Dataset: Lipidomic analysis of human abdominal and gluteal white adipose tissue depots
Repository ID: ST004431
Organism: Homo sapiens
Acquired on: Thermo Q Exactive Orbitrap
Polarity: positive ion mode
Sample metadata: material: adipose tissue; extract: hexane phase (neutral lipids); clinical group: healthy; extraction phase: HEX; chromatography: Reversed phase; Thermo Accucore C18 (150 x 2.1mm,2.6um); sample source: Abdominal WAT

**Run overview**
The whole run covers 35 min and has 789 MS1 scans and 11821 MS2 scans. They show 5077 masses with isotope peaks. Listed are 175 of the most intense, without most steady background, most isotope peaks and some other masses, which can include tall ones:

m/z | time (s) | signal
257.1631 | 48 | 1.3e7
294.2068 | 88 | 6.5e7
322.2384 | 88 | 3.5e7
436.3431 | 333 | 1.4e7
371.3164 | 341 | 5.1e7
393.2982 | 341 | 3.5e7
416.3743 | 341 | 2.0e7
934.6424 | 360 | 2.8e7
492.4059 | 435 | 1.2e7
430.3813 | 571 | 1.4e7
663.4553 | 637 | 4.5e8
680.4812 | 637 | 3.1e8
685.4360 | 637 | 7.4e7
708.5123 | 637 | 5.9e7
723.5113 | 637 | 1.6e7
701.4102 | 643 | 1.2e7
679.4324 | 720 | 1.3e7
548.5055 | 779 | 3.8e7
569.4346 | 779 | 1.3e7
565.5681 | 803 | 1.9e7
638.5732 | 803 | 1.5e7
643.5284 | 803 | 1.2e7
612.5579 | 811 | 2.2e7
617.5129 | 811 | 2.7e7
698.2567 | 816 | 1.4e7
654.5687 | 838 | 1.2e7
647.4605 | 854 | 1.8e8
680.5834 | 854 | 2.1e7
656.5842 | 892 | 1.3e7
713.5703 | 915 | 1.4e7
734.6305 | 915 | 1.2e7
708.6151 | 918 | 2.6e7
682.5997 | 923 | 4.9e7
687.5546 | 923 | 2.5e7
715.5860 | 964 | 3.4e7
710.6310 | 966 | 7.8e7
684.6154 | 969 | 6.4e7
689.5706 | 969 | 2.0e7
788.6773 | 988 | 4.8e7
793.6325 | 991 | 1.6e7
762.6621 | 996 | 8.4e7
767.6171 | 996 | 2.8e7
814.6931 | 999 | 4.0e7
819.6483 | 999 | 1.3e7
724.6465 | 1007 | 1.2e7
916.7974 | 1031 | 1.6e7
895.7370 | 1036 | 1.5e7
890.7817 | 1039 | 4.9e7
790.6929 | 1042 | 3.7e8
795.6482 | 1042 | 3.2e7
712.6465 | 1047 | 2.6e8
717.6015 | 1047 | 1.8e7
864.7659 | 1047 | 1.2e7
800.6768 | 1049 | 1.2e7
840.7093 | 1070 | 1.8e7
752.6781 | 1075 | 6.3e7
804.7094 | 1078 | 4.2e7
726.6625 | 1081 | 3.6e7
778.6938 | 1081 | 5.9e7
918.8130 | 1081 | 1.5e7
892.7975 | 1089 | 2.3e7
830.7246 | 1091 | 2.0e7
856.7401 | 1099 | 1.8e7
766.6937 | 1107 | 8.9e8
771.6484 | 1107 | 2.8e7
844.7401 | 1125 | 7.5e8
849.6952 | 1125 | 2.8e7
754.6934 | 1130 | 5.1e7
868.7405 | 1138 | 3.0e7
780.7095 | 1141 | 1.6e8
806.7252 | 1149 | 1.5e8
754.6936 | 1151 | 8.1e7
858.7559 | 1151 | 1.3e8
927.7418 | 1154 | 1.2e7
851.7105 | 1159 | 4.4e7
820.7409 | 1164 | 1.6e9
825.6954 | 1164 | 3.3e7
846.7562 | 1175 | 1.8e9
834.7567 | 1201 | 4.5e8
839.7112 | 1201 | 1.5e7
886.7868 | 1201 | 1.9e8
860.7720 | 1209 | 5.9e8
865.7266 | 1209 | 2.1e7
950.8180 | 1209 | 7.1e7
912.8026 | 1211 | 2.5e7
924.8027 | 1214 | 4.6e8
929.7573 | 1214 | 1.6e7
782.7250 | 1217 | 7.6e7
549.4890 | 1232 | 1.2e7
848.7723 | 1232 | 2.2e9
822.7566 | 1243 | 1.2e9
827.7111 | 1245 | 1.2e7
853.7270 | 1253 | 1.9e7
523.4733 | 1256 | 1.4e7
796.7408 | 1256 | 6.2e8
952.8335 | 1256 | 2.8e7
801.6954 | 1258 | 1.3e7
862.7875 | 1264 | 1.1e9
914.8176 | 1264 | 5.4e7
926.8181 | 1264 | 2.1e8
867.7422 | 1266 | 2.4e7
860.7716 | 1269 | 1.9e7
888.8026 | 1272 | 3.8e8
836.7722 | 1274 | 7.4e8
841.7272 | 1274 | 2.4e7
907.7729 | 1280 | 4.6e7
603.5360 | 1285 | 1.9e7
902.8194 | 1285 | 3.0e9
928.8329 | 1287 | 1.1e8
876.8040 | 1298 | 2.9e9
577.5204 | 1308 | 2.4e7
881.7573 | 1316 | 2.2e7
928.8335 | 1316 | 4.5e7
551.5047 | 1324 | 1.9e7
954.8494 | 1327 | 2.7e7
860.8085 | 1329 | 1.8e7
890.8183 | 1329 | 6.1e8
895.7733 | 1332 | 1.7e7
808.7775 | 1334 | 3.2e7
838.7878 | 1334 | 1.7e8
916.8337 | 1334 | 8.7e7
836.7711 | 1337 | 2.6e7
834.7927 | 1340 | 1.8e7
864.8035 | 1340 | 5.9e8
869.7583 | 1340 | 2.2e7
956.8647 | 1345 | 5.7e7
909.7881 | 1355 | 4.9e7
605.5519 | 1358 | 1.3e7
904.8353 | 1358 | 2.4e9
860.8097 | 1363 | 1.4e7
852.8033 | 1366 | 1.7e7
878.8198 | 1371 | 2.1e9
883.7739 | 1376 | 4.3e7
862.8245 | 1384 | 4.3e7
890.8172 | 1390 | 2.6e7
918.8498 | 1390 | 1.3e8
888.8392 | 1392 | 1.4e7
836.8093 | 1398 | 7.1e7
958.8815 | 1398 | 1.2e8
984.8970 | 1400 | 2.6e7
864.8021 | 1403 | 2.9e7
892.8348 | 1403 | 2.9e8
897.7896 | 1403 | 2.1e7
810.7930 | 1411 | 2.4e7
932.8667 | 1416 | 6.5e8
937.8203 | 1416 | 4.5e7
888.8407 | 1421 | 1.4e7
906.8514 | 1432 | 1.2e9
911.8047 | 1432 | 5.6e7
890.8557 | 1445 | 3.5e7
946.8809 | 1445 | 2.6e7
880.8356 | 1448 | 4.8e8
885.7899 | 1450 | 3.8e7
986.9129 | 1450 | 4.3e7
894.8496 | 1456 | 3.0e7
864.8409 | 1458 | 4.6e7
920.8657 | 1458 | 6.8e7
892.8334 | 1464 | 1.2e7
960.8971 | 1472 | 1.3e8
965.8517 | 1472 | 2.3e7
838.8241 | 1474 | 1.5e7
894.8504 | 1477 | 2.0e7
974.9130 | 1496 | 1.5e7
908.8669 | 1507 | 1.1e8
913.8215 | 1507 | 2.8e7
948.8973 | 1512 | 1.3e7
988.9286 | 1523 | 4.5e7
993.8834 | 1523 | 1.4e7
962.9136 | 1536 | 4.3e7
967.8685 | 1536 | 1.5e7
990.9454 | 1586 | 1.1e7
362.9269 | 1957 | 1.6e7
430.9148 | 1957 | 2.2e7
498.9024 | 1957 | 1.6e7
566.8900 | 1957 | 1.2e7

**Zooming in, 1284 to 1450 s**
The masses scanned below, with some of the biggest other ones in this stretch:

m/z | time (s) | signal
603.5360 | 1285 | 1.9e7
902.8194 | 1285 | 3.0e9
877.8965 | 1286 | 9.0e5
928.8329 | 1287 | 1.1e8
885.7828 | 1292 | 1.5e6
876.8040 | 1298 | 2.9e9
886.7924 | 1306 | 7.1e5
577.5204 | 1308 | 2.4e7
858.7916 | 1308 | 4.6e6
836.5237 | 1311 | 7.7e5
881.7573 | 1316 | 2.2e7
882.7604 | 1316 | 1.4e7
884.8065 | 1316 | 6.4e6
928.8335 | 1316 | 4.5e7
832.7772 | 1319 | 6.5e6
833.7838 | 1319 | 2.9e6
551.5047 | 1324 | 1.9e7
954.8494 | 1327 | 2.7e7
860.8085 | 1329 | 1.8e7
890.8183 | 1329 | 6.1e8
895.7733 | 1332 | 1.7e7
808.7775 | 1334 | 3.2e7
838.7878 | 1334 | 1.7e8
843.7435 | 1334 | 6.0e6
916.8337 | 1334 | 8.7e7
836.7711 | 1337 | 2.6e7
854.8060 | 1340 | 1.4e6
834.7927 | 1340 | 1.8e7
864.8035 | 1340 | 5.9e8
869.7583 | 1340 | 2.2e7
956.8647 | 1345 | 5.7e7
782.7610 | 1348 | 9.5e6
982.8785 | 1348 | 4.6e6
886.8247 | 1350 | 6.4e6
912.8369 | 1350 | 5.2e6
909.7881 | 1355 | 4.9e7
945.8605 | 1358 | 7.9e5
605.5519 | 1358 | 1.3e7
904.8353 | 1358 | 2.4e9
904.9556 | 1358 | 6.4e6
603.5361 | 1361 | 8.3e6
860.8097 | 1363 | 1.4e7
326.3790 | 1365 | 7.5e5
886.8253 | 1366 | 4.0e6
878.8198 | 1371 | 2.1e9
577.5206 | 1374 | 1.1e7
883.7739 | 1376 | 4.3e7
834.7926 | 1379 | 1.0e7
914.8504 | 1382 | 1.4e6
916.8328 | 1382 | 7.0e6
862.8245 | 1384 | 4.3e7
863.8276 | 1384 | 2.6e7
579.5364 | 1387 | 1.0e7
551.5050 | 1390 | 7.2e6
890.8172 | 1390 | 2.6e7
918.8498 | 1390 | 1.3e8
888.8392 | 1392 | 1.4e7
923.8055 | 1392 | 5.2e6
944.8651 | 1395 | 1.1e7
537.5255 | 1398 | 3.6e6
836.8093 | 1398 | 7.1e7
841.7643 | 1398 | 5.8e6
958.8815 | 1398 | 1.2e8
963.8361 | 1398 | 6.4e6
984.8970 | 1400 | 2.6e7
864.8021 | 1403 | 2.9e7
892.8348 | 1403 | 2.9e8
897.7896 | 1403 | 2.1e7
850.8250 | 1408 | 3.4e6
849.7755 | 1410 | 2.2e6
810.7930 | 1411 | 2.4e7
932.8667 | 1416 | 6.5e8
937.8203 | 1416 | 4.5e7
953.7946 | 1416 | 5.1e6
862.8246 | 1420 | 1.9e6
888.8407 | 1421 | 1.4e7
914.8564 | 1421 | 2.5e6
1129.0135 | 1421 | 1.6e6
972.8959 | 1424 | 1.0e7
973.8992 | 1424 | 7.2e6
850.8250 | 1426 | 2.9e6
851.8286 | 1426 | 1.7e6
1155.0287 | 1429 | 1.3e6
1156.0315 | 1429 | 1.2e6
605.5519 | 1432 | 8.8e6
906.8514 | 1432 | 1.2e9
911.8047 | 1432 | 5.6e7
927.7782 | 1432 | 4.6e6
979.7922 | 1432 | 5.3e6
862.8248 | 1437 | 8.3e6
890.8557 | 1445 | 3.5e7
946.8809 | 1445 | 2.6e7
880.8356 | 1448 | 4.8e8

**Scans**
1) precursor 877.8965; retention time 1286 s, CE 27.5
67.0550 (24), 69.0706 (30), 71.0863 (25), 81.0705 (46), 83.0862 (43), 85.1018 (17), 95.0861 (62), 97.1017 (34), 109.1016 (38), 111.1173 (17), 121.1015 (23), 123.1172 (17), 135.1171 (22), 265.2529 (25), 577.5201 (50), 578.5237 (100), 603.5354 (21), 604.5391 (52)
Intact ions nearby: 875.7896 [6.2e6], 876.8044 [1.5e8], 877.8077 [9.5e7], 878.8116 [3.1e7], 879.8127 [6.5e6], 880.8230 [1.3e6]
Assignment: Fragments with one fitting formula: 111.1173 C8H15+, 109.1016 C8H13+, 97.1017 C7H13+, 95.0861 C7H11+, 85.1018 C6H13+, 83.0862 C6H11+, 81.0705 C6H9+, 71.0863 C5H11+, 69.0706 C5H9+, 67.0550 C5H7+. No formula scored well. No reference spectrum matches. The spectrum may be mixed.

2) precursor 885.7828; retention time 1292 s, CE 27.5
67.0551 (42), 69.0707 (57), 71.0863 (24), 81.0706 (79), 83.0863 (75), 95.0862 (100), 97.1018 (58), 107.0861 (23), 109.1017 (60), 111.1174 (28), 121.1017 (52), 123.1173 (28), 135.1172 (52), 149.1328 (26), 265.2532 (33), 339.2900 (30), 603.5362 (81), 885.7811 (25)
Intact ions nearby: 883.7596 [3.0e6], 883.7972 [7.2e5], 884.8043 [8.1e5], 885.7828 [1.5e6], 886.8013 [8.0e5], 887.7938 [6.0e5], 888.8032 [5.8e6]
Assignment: Fragments with one fitting formula: 111.1174 C8H15+, 109.1017 C8H13+, 107.0861 C8H11+, 97.1018 C7H13+, 95.0862 C7H11+, 83.0863 C6H11+, 81.0706 C6H9+, 71.0863 C5H11+, 69.0707 C5H9+, 67.0551 C5H7+. No formula scored well. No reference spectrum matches.

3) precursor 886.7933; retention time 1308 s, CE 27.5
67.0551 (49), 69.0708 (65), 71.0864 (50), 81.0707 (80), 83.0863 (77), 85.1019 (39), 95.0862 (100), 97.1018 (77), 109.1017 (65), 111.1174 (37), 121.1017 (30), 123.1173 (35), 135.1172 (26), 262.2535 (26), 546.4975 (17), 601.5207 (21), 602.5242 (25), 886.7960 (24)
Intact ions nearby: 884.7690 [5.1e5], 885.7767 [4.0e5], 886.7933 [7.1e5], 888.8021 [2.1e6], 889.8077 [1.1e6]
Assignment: Tentative composition C57H105O6+.

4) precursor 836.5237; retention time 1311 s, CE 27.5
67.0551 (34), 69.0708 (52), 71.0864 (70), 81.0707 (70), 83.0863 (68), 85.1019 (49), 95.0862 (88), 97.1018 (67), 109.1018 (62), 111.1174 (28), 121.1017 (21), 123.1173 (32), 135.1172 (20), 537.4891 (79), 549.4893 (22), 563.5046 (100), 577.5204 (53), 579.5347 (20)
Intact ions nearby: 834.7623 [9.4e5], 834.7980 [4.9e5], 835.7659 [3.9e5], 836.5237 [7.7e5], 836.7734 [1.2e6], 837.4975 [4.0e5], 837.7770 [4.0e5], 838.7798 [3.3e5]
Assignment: Fragments with one fitting formula: 111.1174 C8H15+, 109.1018 C8H13+, 97.1018 C7H13+, 95.0862 C7H11+, 85.1019 C6H13+, 83.0863 C6H11+, 81.0707 C6H9+, 71.0864 C5H11+, 69.0708 C5H9+, 67.0551 C5H7+. No formula scored well. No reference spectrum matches. The spectrum may be mixed.

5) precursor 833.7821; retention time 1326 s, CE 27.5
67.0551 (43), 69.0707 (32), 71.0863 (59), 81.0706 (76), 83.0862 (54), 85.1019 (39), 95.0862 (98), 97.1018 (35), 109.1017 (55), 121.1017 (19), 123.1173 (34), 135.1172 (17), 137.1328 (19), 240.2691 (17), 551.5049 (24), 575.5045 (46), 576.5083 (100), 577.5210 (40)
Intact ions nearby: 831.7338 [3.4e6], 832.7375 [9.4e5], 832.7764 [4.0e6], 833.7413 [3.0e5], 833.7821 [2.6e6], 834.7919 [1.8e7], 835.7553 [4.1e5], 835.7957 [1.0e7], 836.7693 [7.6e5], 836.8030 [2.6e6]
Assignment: Composition C53H102NO5+; not identified further. What was isolated is the M+1 isotope of that ion.

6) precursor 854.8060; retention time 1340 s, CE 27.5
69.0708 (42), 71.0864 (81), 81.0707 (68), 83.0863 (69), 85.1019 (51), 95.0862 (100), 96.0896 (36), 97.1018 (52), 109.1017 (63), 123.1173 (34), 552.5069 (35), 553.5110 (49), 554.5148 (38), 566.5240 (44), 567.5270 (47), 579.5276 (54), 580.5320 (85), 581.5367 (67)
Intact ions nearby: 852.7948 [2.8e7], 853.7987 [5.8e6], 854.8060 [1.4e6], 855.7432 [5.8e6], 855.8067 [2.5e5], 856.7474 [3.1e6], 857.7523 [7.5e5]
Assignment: Fragments with one fitting formula: 109.1017 C8H13+, 97.1018 C7H13+, 95.0862 C7H11+, 85.1019 C6H13+, 83.0863 C6H11+, 81.0707 C6H9+, 71.0864 C5H11+, 69.0708 C5H9+. No formula scored well. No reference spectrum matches.

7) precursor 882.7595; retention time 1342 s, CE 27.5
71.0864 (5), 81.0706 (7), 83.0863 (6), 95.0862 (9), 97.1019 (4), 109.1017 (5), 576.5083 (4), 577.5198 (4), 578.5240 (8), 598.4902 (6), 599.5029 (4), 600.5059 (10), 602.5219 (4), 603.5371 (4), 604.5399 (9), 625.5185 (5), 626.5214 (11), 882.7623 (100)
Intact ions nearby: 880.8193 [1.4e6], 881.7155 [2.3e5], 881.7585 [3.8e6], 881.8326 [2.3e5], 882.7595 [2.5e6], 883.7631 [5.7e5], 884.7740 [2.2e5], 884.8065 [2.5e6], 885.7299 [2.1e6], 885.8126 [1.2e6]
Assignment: Composition C55H102NaO6+; not identified further. What was isolated is the M+1 isotope of that ion.

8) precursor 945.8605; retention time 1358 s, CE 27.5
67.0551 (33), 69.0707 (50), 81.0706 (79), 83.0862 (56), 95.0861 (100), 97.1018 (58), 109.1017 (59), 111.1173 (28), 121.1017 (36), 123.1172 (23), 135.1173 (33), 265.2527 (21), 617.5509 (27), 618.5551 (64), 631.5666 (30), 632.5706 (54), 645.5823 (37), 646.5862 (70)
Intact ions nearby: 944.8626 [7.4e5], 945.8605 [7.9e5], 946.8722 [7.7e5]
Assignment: Tentative composition C59H113N2O6+. This ion alone may not settle the call.
Annotated peaks:
645.5823: C37H77N2O6+
631.5666: C36H75N2O6+
617.5509: C35H73N2O6+
111.1173: C8H15+
109.1017: C8H13+
97.1018: C7H13+
95.0861: C7H11+
83.0862: C6H11+
81.0706: C6H9+
69.0707: C5H9+
67.0551: C5H7+

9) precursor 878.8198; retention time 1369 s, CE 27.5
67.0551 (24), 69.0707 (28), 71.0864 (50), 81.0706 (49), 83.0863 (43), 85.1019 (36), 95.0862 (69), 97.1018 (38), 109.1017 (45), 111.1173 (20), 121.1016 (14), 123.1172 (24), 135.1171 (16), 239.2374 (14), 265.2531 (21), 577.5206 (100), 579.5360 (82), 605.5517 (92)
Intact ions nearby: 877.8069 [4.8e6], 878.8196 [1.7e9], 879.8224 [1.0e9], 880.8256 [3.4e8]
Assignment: Level 3: TG 52:1 | C55H104O6 | [M+NH4]+. Only the total of carbons and double bonds is known.
Annotated peaks:
605.5517: C39H73O4+
579.5360: C37H71O4+
577.5206: C37H69O4+
265.2531: C18H33O+
239.2374: C16H31O+
111.1173: C8H15+
109.1017: C8H13+
97.1018: C7H13+
95.0862: C7H11+
85.1019: C6H13+
83.0863: C6H11+
81.0706: C6H9+
71.0864: C5H11+
69.0707: C5H9+
67.0551: C5H7+

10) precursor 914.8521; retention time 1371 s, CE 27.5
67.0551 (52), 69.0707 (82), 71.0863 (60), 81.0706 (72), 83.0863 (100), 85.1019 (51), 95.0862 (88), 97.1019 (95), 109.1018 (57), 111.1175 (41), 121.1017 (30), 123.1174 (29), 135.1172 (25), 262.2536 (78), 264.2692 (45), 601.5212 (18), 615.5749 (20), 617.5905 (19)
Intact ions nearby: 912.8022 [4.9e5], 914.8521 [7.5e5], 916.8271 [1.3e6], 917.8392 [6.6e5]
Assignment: Fragments with one fitting formula: 111.1175 C8H15+, 109.1018 C8H13+, 97.1019 C7H13+, 95.0862 C7H11+, 85.1019 C6H13+, 83.0863 C6H11+, 81.0706 C6H9+, 71.0863 C5H11+, 69.0707 C5H9+, 67.0551 C5H7+. No formula scored well. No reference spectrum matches.

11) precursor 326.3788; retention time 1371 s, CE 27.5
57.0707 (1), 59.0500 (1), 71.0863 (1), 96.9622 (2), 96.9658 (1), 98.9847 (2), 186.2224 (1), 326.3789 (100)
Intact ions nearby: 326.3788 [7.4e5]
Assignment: Tentative composition C22H48N+.

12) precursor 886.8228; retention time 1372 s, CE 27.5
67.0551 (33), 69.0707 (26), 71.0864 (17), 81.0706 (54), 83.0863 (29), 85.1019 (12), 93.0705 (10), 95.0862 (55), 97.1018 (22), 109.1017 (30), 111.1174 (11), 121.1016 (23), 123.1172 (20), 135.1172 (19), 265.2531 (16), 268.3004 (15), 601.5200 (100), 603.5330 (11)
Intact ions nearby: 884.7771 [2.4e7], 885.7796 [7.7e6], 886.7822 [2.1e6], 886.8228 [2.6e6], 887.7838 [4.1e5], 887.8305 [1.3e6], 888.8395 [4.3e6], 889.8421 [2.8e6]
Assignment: Tentative composition C57H108NO5+.
Annotated peaks:
268.3004: C18H38N+
265.2531: C18H33O+
111.1174: C8H15+
109.1017: C8H13+
97.1018: C7H13+
95.0862: C7H11+
93.0705: C7H9+
85.1019: C6H13+
83.0863: C6H11+
81.0706: C6H9+
71.0864: C5H11+
69.0707: C5H9+
67.0551: C5H7+

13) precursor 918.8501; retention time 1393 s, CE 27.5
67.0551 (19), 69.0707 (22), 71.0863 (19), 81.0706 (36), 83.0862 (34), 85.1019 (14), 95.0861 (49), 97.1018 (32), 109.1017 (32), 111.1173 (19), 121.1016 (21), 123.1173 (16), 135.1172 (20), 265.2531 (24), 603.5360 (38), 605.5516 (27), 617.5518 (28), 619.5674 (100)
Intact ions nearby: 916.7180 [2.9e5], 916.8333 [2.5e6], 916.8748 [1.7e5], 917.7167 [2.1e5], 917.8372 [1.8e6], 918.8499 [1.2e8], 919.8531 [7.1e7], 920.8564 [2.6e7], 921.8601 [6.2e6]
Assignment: triacylglycerol; TG 55:2; C58H108O6; [M+NH4]+. Only the total of carbons and double bonds is known.
Annotated peaks:
619.5674: C40H75O4+
617.5518: C40H73O4+
605.5516: C39H73O4+
603.5360: C39H71O4+
265.2531: C18H33O+
111.1173: C8H15+
109.1017: C8H13+
97.1018: C7H13+
95.0861: C7H11+
85.1019: C6H13+
83.0862: C6H11+
81.0706: C6H9+
71.0863: C5H11+
69.0707: C5H9+
67.0551: C5H7+

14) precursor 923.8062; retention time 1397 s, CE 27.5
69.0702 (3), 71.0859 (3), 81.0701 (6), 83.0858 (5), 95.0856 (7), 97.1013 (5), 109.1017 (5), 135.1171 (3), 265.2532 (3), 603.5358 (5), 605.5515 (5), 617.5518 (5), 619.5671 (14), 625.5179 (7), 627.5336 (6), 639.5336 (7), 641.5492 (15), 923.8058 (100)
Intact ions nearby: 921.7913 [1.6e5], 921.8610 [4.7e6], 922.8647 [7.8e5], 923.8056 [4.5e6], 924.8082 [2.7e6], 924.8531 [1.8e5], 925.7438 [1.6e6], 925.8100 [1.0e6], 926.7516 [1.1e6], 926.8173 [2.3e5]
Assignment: Elutes with scan 13, and the two masses fit one molecule, C58H108O6, as [M+NH4]+ there and [M+Na]+ here. That would make the ion C58H108NaO6+.
Annotated peaks:
923.8058: C58H108NaO6+ (precursor)
641.5492: C40H74NaO4+
639.5336: C40H72NaO4+
627.5336: C39H72NaO4+
625.5179: C39H70NaO4+
619.5671: C38H76NaO4+
605.5515: C37H74NaO4+
603.5358: C37H72NaO4+
265.2532: C18H33O+
109.1017: C8H13+
97.1013: C7H13+
95.0856: C7H11+
83.0858: C6H11+
81.0701: C6H9+
71.0859: C5H11+
69.0702: C5H9+

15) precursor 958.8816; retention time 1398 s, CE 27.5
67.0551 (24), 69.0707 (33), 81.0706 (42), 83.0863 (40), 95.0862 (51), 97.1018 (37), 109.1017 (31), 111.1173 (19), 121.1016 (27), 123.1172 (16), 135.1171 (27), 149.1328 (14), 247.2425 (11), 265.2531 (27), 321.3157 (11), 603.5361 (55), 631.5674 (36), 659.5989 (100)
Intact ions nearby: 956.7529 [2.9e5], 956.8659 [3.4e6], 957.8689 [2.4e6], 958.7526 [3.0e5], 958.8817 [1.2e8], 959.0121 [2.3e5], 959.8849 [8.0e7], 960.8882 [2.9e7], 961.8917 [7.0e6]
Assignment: triacylglycerol; TG 58:3; C61H112O6; [M+NH4]+.
Annotated peaks:
659.5989: C43H79O4+
631.5674: C41H75O4+
603.5361: C39H71O4+
265.2531: C18H33O+
247.2425: C18H31+
111.1173: C8H15+
109.1017: C8H13+
97.1018: C7H13+
95.0862: C7H11+
83.0863: C6H11+
81.0706: C6H9+
69.0707: C5H9+
67.0551: C5H7+

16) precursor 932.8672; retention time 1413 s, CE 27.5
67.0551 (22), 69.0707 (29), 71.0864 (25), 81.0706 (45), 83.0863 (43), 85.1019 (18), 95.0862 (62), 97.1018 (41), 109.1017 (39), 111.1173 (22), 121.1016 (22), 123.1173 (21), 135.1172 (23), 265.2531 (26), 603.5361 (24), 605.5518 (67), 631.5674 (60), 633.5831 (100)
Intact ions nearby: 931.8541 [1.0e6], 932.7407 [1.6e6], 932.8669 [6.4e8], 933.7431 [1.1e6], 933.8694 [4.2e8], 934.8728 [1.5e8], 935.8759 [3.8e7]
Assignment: [M+NH4]+ of TG 56:2, C59H110O6 (rule-based lipid annotation).
Annotated peaks:
633.5831: C41H77O4+
631.5674: C41H75O4+
605.5518: C39H73O4+
603.5361: C39H71O4+
265.2531: C18H33O+
111.1173: C8H15+
109.1017: C8H13+
97.1018: C7H13+
95.0862: C7H11+
85.1019: C6H13+
83.0863: C6H11+
81.0706: C6H9+
71.0864: C5H11+
69.0707: C5H9+
67.0551: C5H7+

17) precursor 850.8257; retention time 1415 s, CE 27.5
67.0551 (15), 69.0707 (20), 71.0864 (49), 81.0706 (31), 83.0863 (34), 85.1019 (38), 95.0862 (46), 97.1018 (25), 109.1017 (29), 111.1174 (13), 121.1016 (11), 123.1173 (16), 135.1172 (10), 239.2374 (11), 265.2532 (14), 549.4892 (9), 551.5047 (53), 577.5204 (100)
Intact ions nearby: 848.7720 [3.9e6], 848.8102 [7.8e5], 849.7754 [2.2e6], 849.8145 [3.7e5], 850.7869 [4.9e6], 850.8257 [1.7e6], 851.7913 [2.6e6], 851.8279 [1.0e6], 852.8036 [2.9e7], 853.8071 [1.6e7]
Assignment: Tentative composition C54H108NO5+. The spectrum may be mixed.
Annotated peaks:
551.5047: C35H67O4+
265.2532: C18H33O+
239.2374: C16H31O+
111.1174: C8H15+
109.1017: C8H13+
97.1018: C7H13+
95.0862: C7H11+
85.1019: C6H13+
83.0863: C6H11+
81.0706: C6H9+
71.0864: C5H11+
69.0707: C5H9+
67.0551: C5H7+

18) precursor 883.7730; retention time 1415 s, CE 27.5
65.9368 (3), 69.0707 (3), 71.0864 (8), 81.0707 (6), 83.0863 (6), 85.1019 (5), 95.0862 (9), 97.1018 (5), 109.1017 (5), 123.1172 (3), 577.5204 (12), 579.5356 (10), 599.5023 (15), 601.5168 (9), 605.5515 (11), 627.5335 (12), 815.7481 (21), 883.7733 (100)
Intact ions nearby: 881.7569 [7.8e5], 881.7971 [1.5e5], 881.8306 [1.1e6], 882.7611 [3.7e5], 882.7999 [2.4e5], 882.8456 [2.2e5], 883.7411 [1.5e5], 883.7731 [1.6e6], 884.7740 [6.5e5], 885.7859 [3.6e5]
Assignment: This mass peaks at the same time as that of scan 9, and together they fit one molecule, C55H104O6, as [M+NH4]+ there and [M+Na]+ here. The ion is then C55H104NaO6+.
Annotated peaks:
883.7733: C55H104NaO6+ (precursor)
815.7481: C51H100NaO5+
627.5335: C39H72NaO4+
599.5023: C37H68NaO4+
579.5356: C35H72NaO4+
109.1017: C8H13+
97.1018: C7H13+
95.0862: C7H11+
85.1019: C6H13+
83.0863: C6H11+
81.0707: C6H9+
71.0864: C5H11+
69.0707: C5H9+

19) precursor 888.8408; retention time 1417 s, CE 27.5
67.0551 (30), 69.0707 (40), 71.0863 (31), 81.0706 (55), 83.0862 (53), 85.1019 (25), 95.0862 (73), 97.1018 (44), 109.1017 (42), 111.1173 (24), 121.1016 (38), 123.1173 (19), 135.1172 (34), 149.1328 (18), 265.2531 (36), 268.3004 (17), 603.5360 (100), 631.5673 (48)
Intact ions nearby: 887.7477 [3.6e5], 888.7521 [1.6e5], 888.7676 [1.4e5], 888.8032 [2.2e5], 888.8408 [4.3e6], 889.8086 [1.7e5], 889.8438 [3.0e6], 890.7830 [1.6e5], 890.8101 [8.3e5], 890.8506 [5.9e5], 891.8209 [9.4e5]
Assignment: Tentative composition C57H110NO5+.
Annotated peaks:
631.5673: C41H75O4+
603.5360: C39H71O4+
268.3004: C18H38N+
265.2531: C18H33O+
111.1173: C8H15+
109.1017: C8H13+
97.1018: C7H13+
95.0862: C7H11+
85.1019: C6H13+
83.0862: C6H11+
81.0706: C6H9+
71.0863: C5H11+
69.0707: C5H9+
67.0551: C5H7+

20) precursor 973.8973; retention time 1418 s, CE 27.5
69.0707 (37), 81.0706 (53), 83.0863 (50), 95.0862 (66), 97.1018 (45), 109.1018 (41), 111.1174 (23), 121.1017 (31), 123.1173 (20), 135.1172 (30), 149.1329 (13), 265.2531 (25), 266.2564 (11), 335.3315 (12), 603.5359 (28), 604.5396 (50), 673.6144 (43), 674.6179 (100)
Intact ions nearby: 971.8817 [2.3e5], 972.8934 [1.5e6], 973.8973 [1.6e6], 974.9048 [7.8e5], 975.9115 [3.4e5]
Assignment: Composition C62H118NO6+; not identified further. Class: Glycerolipids. What was isolated is the M+1 isotope of that ion.

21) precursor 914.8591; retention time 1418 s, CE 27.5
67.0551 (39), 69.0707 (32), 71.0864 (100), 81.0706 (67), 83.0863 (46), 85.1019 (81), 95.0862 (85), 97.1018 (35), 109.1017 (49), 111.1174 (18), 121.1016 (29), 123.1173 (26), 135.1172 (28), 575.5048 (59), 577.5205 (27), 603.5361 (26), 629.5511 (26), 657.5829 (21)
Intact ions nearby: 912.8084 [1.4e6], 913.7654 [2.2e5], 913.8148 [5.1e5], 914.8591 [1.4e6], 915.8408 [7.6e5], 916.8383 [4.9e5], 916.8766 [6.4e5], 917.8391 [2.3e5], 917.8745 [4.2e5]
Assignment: C59H112NO5+; most likely C59H108O5 as [M+NH4]+. No structure assigned. This scan alone may not settle the call.
Annotated peaks:
657.5829: C43H77O4+
603.5361: C39H71O4+
577.5205: C37H69O4+
575.5048: C37H67O4+
111.1174: C8H15+
109.1017: C8H13+
97.1018: C7H13+
95.0862: C7H11+
85.1019: C6H13+
83.0863: C6H11+
81.0706: C6H9+
71.0864: C5H11+
69.0707: C5H9+
67.0551: C5H7+

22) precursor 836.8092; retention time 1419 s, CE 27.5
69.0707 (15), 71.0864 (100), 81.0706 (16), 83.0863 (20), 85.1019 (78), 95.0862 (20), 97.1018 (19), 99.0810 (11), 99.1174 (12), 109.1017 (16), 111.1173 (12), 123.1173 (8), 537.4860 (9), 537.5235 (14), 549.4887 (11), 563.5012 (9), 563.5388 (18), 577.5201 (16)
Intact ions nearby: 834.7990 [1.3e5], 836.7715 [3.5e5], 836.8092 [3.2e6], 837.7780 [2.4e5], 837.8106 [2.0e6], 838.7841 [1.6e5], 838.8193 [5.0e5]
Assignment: C53H106NO5+; most likely C53H102O5 as [M+NH4]+. No structure assigned.
Annotated peaks:
111.1173: C8H15+
109.1017: C8H13+
99.1174: C7H15+
99.0810: C6H11O+
97.1018: C7H13+
95.0862: C7H11+
85.1019: C6H13+
83.0863: C6H11+
81.0706: C6H9+
71.0864: C5H11+
69.0707: C5H9+

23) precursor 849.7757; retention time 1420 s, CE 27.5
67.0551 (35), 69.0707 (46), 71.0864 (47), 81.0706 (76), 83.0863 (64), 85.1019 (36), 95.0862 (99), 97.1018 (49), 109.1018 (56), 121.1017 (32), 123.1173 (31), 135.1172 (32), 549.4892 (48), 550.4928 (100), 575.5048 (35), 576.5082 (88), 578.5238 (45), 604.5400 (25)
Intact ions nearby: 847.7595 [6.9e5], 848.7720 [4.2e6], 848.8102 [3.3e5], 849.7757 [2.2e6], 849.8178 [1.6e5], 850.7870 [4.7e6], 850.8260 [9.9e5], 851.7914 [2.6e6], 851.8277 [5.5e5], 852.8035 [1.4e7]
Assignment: Composition C53H102NO6+; not identified further. What was isolated is the M+1 isotope of that ion.

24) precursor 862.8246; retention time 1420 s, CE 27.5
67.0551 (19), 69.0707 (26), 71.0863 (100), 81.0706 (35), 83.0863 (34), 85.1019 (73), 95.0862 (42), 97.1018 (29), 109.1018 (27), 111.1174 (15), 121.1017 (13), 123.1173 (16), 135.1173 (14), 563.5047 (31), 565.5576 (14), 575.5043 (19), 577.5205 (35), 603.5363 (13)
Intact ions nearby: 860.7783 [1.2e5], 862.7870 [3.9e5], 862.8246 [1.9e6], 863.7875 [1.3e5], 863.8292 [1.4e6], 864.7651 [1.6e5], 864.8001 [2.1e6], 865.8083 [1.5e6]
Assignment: Tentative composition C55H108NO5+.
Annotated peaks:
577.5205: C37H69O4+
565.5576: C37H73O3+
563.5047: C36H67O4+
111.1174: C8H15+
109.1018: C8H13+
97.1018: C7H13+
95.0862: C7H11+
85.1019: C6H13+
83.0863: C6H11+
81.0706: C6H9+
71.0863: C5H11+
69.0707: C5H9+
67.0551: C5H7+

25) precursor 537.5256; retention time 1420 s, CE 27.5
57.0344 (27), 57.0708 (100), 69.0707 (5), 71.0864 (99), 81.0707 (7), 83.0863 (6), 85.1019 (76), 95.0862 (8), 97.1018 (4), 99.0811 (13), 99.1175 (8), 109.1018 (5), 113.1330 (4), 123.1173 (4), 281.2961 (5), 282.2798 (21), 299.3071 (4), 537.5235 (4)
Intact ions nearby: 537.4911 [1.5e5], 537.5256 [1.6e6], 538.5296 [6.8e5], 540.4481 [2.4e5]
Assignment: Tentative composition C35H69O3+.
Annotated peaks:
537.5235: C35H69O3+ (precursor)
109.1018: C8H13+
99.1175: C7H15+
99.0811: C6H11O+
95.0862: C7H11+
85.1019: C6H13+
83.0863: C6H11+
81.0707: C6H9+
71.0864: C5H11+
69.0707: C5H9+
57.0708: C4H9+
57.0344: C3H5O+

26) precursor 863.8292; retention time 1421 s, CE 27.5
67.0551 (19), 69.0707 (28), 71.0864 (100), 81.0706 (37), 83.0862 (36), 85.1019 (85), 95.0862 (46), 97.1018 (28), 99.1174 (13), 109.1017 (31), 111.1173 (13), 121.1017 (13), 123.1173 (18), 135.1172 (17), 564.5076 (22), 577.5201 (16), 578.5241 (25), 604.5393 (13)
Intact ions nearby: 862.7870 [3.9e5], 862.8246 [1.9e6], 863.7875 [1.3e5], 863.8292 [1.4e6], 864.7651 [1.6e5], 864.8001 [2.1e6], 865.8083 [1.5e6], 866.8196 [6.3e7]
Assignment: Tentative composition C55H108NO5+.

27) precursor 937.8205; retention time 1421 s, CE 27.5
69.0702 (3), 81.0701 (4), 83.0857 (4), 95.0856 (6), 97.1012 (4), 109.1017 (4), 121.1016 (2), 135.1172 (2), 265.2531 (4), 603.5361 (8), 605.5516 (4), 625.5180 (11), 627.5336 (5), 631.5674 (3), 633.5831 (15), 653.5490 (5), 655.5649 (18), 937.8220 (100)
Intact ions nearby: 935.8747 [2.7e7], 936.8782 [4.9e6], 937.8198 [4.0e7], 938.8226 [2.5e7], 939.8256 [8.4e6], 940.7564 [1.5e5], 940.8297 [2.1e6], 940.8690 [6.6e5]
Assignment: Comes out with scan 16, and the two masses fit one molecule, C59H110O6, as [M+NH4]+ there and [M+Na]+ here. The ion is then C59H110NaO6+.
Annotated peaks:
937.8220: C59H110NaO6+ (precursor)
655.5649: C41H76NaO4+
627.5336: C39H72NaO4+
625.5180: C39H70NaO4+
265.2531: C18H33O+
109.1017: C8H13+
97.1012: C7H13+
95.0856: C7H11+
83.0857: C6H11+
81.0701: C6H9+
69.0702: C5H9+

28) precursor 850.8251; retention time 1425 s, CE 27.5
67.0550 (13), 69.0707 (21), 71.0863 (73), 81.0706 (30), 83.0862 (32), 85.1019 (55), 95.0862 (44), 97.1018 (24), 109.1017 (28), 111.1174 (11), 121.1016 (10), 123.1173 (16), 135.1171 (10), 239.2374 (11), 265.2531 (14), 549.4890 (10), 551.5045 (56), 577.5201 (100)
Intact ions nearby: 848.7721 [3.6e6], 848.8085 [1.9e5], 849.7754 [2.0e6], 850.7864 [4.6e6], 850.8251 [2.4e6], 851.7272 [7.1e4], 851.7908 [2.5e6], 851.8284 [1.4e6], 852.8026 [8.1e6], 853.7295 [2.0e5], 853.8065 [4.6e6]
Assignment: Tentative composition C54H108NO5+. The spectrum may be mixed.
Annotated peaks:
551.5045: C35H67O4+
265.2531: C18H33O+
239.2374: C16H31O+
111.1174: C8H15+
109.1017: C8H13+
97.1018: C7H13+
95.0862: C7H11+
85.1019: C6H13+
83.0862: C6H11+
81.0706: C6H9+
71.0863: C5H11+
69.0707: C5H9+
67.0550: C5H7+

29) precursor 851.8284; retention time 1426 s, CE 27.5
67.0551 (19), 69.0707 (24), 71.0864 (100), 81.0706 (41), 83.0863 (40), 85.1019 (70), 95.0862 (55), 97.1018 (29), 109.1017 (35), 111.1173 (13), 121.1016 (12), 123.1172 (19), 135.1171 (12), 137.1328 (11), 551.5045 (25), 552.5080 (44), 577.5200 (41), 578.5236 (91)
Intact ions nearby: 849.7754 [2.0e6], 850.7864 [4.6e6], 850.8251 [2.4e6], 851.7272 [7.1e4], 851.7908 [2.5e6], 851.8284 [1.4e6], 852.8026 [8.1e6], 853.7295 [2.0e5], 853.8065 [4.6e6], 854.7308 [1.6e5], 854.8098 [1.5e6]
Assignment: Tentative composition C54H108NO5+. The spectrum may be mixed.

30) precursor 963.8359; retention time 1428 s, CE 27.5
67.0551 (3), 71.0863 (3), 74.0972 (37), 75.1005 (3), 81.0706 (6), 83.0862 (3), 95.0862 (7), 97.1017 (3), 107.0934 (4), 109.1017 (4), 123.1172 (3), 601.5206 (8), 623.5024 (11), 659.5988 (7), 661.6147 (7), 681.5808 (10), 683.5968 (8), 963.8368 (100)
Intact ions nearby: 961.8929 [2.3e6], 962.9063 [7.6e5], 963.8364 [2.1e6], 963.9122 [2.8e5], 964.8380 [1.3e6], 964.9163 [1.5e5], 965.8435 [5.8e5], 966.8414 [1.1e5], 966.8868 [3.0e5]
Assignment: This mass peaks at the same time as that of scan 15, and together they fit one molecule, C61H112O6, as [M+NH4]+ there and [M+Na]+ here. The ion is then C61H112NaO6+.
Annotated peaks:
963.8368: C61H112NaO6+ (precursor)
683.5968: C43H80NaO4+
681.5808: C43H78NaO4+
623.5024: C39H68NaO4+
109.1017: C8H13+
97.1017: C7H13+
95.0862: C7H11+
83.0862: C6H11+
81.0706: C6H9+
71.0863: C5H11+
67.0551: C5H7+

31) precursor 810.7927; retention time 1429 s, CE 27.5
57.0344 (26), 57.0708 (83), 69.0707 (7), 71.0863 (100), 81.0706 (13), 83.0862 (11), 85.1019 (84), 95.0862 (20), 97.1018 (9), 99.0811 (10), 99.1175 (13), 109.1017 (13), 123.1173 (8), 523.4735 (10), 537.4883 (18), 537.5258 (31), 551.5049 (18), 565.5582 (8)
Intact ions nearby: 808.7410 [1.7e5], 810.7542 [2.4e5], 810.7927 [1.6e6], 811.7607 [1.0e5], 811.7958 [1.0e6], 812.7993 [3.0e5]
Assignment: C51H104NO5+; most likely C51H100O5 as [M+NH4]+. No structure assigned.
Annotated peaks:
565.5582: C37H73O3+
537.5258: C35H69O3+
109.1017: C8H13+
99.1175: C7H15+
99.0811: C6H11O+
97.1018: C7H13+
95.0862: C7H11+
85.1019: C6H13+
83.0862: C6H11+
81.0706: C6H9+
71.0863: C5H11+
69.0707: C5H9+
57.0708: C4H9+
57.0344: C3H5O+

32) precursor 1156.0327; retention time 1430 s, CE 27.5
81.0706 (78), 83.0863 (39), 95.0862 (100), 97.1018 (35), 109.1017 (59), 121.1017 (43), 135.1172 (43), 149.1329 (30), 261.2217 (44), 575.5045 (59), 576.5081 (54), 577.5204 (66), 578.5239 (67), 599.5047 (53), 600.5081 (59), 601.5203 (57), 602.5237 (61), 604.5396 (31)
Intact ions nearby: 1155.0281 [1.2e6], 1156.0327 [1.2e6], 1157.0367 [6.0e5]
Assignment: Composition C73H136NO8+; not identified further. What was isolated is the M+1 isotope of that ion.

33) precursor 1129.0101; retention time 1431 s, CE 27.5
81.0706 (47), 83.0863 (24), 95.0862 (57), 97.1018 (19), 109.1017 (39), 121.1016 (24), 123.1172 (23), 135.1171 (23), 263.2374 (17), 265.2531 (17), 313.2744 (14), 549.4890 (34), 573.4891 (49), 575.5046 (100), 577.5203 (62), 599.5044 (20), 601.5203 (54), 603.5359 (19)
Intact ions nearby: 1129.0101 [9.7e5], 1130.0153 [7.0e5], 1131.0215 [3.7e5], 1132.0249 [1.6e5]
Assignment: Fragments with one fitting formula: 109.1017 C8H13+, 97.1018 C7H13+, 95.0862 C7H11+, 83.0863 C6H11+, 81.0706 C6H9+. No formula scored well. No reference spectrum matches.

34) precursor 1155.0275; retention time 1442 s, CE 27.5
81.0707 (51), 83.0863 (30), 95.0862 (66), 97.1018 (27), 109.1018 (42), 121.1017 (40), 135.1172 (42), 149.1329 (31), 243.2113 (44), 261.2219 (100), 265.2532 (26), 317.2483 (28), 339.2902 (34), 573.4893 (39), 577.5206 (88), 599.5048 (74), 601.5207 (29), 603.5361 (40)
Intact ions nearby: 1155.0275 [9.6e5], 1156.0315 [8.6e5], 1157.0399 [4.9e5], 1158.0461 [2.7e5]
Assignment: [M+NH4]+ of C73H132O8; a weak lead is CCCCCC=CCC=CCCCCCCCC(=O)OCC(COC(=O)CCCCCCCC=CCC=CCCCCC)OC(=O)CCCCCC(CCCCCCCCCCC)OC(=O)CCCCCCCCCCCCCCC or something close to it.
Annotated peaks:
339.2902: C21H39O3+
317.2483: C21H33O2+
265.2532: C18H33O+
261.2219: C18H29O+
243.2113: C18H27+
109.1018: C8H13+
97.1018: C7H13+
95.0862: C7H11+
83.0863: C6H11+
81.0707: C6H9+
Ranked candidates for C73H132O8 [M+NH4]+:
CCCCCC=CCC=CCCCCCCCC(=O)OCC(COC(=O)CCCCCCCC=CCC=CCCCCC)OC(=O)CCCCCC(CCCCCCCCCCC)OC(=O)CCCCCCCCCCCCCCC (26%)
CCCCCC=CCC=CCCCCCCCC(=O)OCC(COC(=O)CCCCCCCC=CCC=CCCCCC)OC(=O)CCCC(CCCCCCCCCCCCC)OC(=O)CCCCCCCCCCCCCCC (20%)
CCCCCC=CCC=CCCCCCCCC(=O)OCC(COC(=O)CCCCCCCC=CCC=CCCCCC)OC(=O)CCCCCCCC(CCCCCCCCC)OC(=O)CCCCCCCCCCCCCCC (14%)
none of these (40%)

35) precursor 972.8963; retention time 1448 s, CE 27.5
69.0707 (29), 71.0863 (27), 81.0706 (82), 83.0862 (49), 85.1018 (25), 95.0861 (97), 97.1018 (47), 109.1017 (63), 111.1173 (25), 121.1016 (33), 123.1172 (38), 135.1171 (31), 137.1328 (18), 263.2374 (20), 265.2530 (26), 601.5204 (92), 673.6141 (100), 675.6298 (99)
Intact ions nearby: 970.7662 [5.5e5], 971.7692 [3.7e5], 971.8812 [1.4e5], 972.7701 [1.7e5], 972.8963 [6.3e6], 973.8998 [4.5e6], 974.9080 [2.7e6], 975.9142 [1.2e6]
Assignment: [M+NH4]+ of TG 59:3, C62H114O6 (rule-based lipid annotation). Sum composition; the individual chains are not resolved.
Annotated peaks:
601.5204: C39H69O4+
263.2374: C18H31O+
111.1173: C8H15+
109.1017: C8H13+
97.1018: C7H13+
95.0861: C7H11+
85.1018: C6H13+
83.0862: C6H11+
81.0706: C6H9+
71.0863: C5H11+
69.0707: C5H9+

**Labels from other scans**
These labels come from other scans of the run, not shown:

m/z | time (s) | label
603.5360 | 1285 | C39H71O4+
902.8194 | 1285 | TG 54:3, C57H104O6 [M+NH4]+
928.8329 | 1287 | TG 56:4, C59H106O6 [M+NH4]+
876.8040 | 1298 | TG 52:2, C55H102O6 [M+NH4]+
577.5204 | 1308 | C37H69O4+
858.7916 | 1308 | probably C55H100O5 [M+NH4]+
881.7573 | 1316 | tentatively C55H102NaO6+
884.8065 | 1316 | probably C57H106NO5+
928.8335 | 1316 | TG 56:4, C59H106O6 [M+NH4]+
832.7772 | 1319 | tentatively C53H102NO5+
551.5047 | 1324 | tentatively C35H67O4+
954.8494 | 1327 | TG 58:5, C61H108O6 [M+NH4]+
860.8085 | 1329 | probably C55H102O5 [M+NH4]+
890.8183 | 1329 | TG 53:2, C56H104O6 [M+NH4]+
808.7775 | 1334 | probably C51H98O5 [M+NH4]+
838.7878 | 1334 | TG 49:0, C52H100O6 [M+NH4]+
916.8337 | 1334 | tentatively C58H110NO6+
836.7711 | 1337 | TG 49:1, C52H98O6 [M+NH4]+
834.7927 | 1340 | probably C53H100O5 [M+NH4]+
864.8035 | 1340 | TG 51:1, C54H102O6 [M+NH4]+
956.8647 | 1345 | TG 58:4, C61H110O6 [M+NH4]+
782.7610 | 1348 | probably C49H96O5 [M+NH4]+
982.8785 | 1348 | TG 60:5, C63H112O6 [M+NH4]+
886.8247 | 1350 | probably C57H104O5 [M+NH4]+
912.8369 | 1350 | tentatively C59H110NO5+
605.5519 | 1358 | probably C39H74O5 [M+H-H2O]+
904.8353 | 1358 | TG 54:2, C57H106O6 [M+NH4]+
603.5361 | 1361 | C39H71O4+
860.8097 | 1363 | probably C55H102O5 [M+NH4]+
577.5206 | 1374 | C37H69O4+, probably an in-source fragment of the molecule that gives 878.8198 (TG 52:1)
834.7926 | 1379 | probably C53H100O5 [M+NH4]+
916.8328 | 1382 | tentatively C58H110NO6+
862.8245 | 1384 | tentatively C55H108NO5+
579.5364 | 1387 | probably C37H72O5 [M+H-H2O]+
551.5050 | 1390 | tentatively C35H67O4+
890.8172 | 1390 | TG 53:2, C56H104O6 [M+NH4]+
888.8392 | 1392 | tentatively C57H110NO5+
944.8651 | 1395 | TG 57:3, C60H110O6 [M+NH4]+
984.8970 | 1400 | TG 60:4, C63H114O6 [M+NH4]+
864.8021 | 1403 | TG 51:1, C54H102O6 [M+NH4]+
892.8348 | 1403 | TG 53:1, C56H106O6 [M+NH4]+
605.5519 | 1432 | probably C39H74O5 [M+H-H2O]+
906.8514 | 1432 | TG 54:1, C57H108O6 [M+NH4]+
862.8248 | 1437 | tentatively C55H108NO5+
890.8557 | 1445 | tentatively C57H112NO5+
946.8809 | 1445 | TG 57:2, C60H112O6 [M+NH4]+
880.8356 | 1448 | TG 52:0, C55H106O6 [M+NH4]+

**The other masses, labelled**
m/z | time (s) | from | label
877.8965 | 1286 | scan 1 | unknown
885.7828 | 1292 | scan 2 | unknown
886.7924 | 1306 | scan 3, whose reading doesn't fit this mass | unknown
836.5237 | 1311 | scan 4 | unknown
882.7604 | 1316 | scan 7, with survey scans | probably an isotope peak of 881.7573
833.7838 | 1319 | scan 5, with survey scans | probably an isotope peak of 832.7772
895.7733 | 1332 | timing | probably [M+Na]+ of the molecule that gives 890.8183 (TG 53:2)
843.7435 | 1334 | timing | probably [M+Na]+ of the molecule that gives 838.7878 (TG 49:0)
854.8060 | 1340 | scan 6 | unknown
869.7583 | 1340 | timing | probably [M+Na]+ of the molecule that gives 864.8035 (TG 51:1)
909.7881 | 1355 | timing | probably [M+Na]+ of the molecule that gives 904.8353 (TG 54:2)
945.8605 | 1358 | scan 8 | tentatively C59H113N2O6+
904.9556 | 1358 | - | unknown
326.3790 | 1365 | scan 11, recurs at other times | tentatively C22H48N+ (perhaps background, or a peak's tail)
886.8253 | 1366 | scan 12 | tentatively C57H108NO5+
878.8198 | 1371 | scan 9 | TG 52:1, C55H104O6 [M+NH4]+
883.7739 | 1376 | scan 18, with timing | probably [M+Na]+ of the molecule that gives 878.8198 (TG 52:1)
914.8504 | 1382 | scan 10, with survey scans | probably an isotope peak of 912.8376
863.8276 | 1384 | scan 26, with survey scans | probably an isotope peak of 862.8245
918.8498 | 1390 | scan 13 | TG 55:2, C58H108O6 [M+NH4]+
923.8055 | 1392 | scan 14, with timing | probably [M+Na]+ of the molecule that gives 918.8498 (TG 55:2)
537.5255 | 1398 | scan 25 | tentatively C35H69O3+
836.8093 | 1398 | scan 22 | probably C53H102O5 [M+NH4]+
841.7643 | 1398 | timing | probably [M+Na]+ of the molecule that gives 836.8093 (C53H102O5)
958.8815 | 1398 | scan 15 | TG 58:3, C61H112O6 [M+NH4]+
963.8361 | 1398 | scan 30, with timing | probably [M+Na]+ of the molecule that gives 958.8815 (TG 58:3)
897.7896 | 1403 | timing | probably [M+Na]+ of the molecule that gives 892.8348 (TG 53:1)
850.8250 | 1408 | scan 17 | tentatively C54H108NO5+ (the spectrum may be mixed)
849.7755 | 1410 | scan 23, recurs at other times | perhaps an isotope peak of C53H102NO6+ (perhaps background, or a peak's tail)
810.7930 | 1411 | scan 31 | probably C51H100O5 [M+NH4]+
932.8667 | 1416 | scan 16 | TG 56:2, C59H110O6 [M+NH4]+
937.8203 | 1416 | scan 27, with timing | probably [M+Na]+ of the molecule that gives 932.8667 (TG 56:2)
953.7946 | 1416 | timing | probably [M+K]+ of the molecule that gives 932.8667 (TG 56:2)
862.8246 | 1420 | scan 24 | tentatively C55H108NO5+
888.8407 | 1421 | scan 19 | tentatively C57H110NO5+
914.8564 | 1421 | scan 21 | probably C59H108O5 [M+NH4]+
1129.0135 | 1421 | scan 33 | unknown
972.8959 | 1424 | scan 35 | TG 59:3, C62H114O6 [M+NH4]+
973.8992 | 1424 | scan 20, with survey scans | probably an isotope peak of 972.8959
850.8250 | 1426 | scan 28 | tentatively C54H108NO5+ (the spectrum may be mixed)
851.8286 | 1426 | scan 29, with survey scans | probably an isotope peak of 850.8250
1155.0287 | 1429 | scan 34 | tentatively CCCCCC=CCC=CCCCCCCCC(=O)OCC(COC(=O)CCCCCCCC=CCC=CCCCCC)OC(=O)CCCCCC(CCCCCCCCCCC)OC(=O)CCCCCCCCCCCCCCC or an isomer, C73H132O8 [M+NH4]+
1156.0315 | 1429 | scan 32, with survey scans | probably an isotope peak of 1155.0287
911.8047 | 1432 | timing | probably [M+Na]+ of the molecule that gives 906.8514 (TG 54:1)
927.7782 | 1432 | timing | probably [M+K]+ of the molecule that gives 906.8514 (TG 54:1)
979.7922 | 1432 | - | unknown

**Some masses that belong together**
- At 1329 s, 2 masses probably come from one molecule, TG 53:2 (C56H104O6): 890.8183 [M+NH4]+ and 895.7733 [M+Na]+.
- At 1334 s, 2 masses probably come from one molecule, TG 49:0 (C52H100O6): 838.7878 [M+NH4]+ and 843.7435 [M+Na]+.
- At 1340 s, 2 masses probably come from one molecule, TG 51:1 (C54H102O6): 864.8035 [M+NH4]+ and 869.7583 [M+Na]+.
- At 1358 s, 2 masses probably come from one molecule, TG 54:2 (C57H106O6): 904.8353 [M+NH4]+ and 909.7881 [M+Na]+.
- At 1371 s, 3 masses probably come from one molecule, TG 52:1 (C55H104O6): 878.8198 [M+NH4]+, 883.7739 [M+Na]+ and 577.5206 fragment.
- At 1390 s, 2 masses probably come from one molecule, TG 55:2 (C58H108O6): 918.8498 [M+NH4]+ and 923.8055 [M+Na]+.
- At 1398 s, 2 masses probably come from one molecule, TG 58:3 (C61H112O6): 958.8815 [M+NH4]+ and 963.8361 [M+Na]+.
- At 1398 s, 2 masses probably come from one molecule, C53H102O5: 836.8093 [M+NH4]+ and 841.7643 [M+Na]+.
- At 1403 s, 2 masses probably come from one molecule, TG 53:1 (C56H106O6): 892.8348 [M+NH4]+ and 897.7896 [M+Na]+.
- At 1416 s, 3 masses probably come from one molecule, TG 56:2 (C59H110O6): 932.8667 [M+NH4]+, 937.8203 [M+Na]+ and 953.7946 [M+K]+.
- At 1432 s, 3 masses probably come from one molecule, TG 54:1 (C57H108O6): 906.8514 [M+NH4]+, 911.8047 [M+Na]+ and 927.7782 [M+K]+.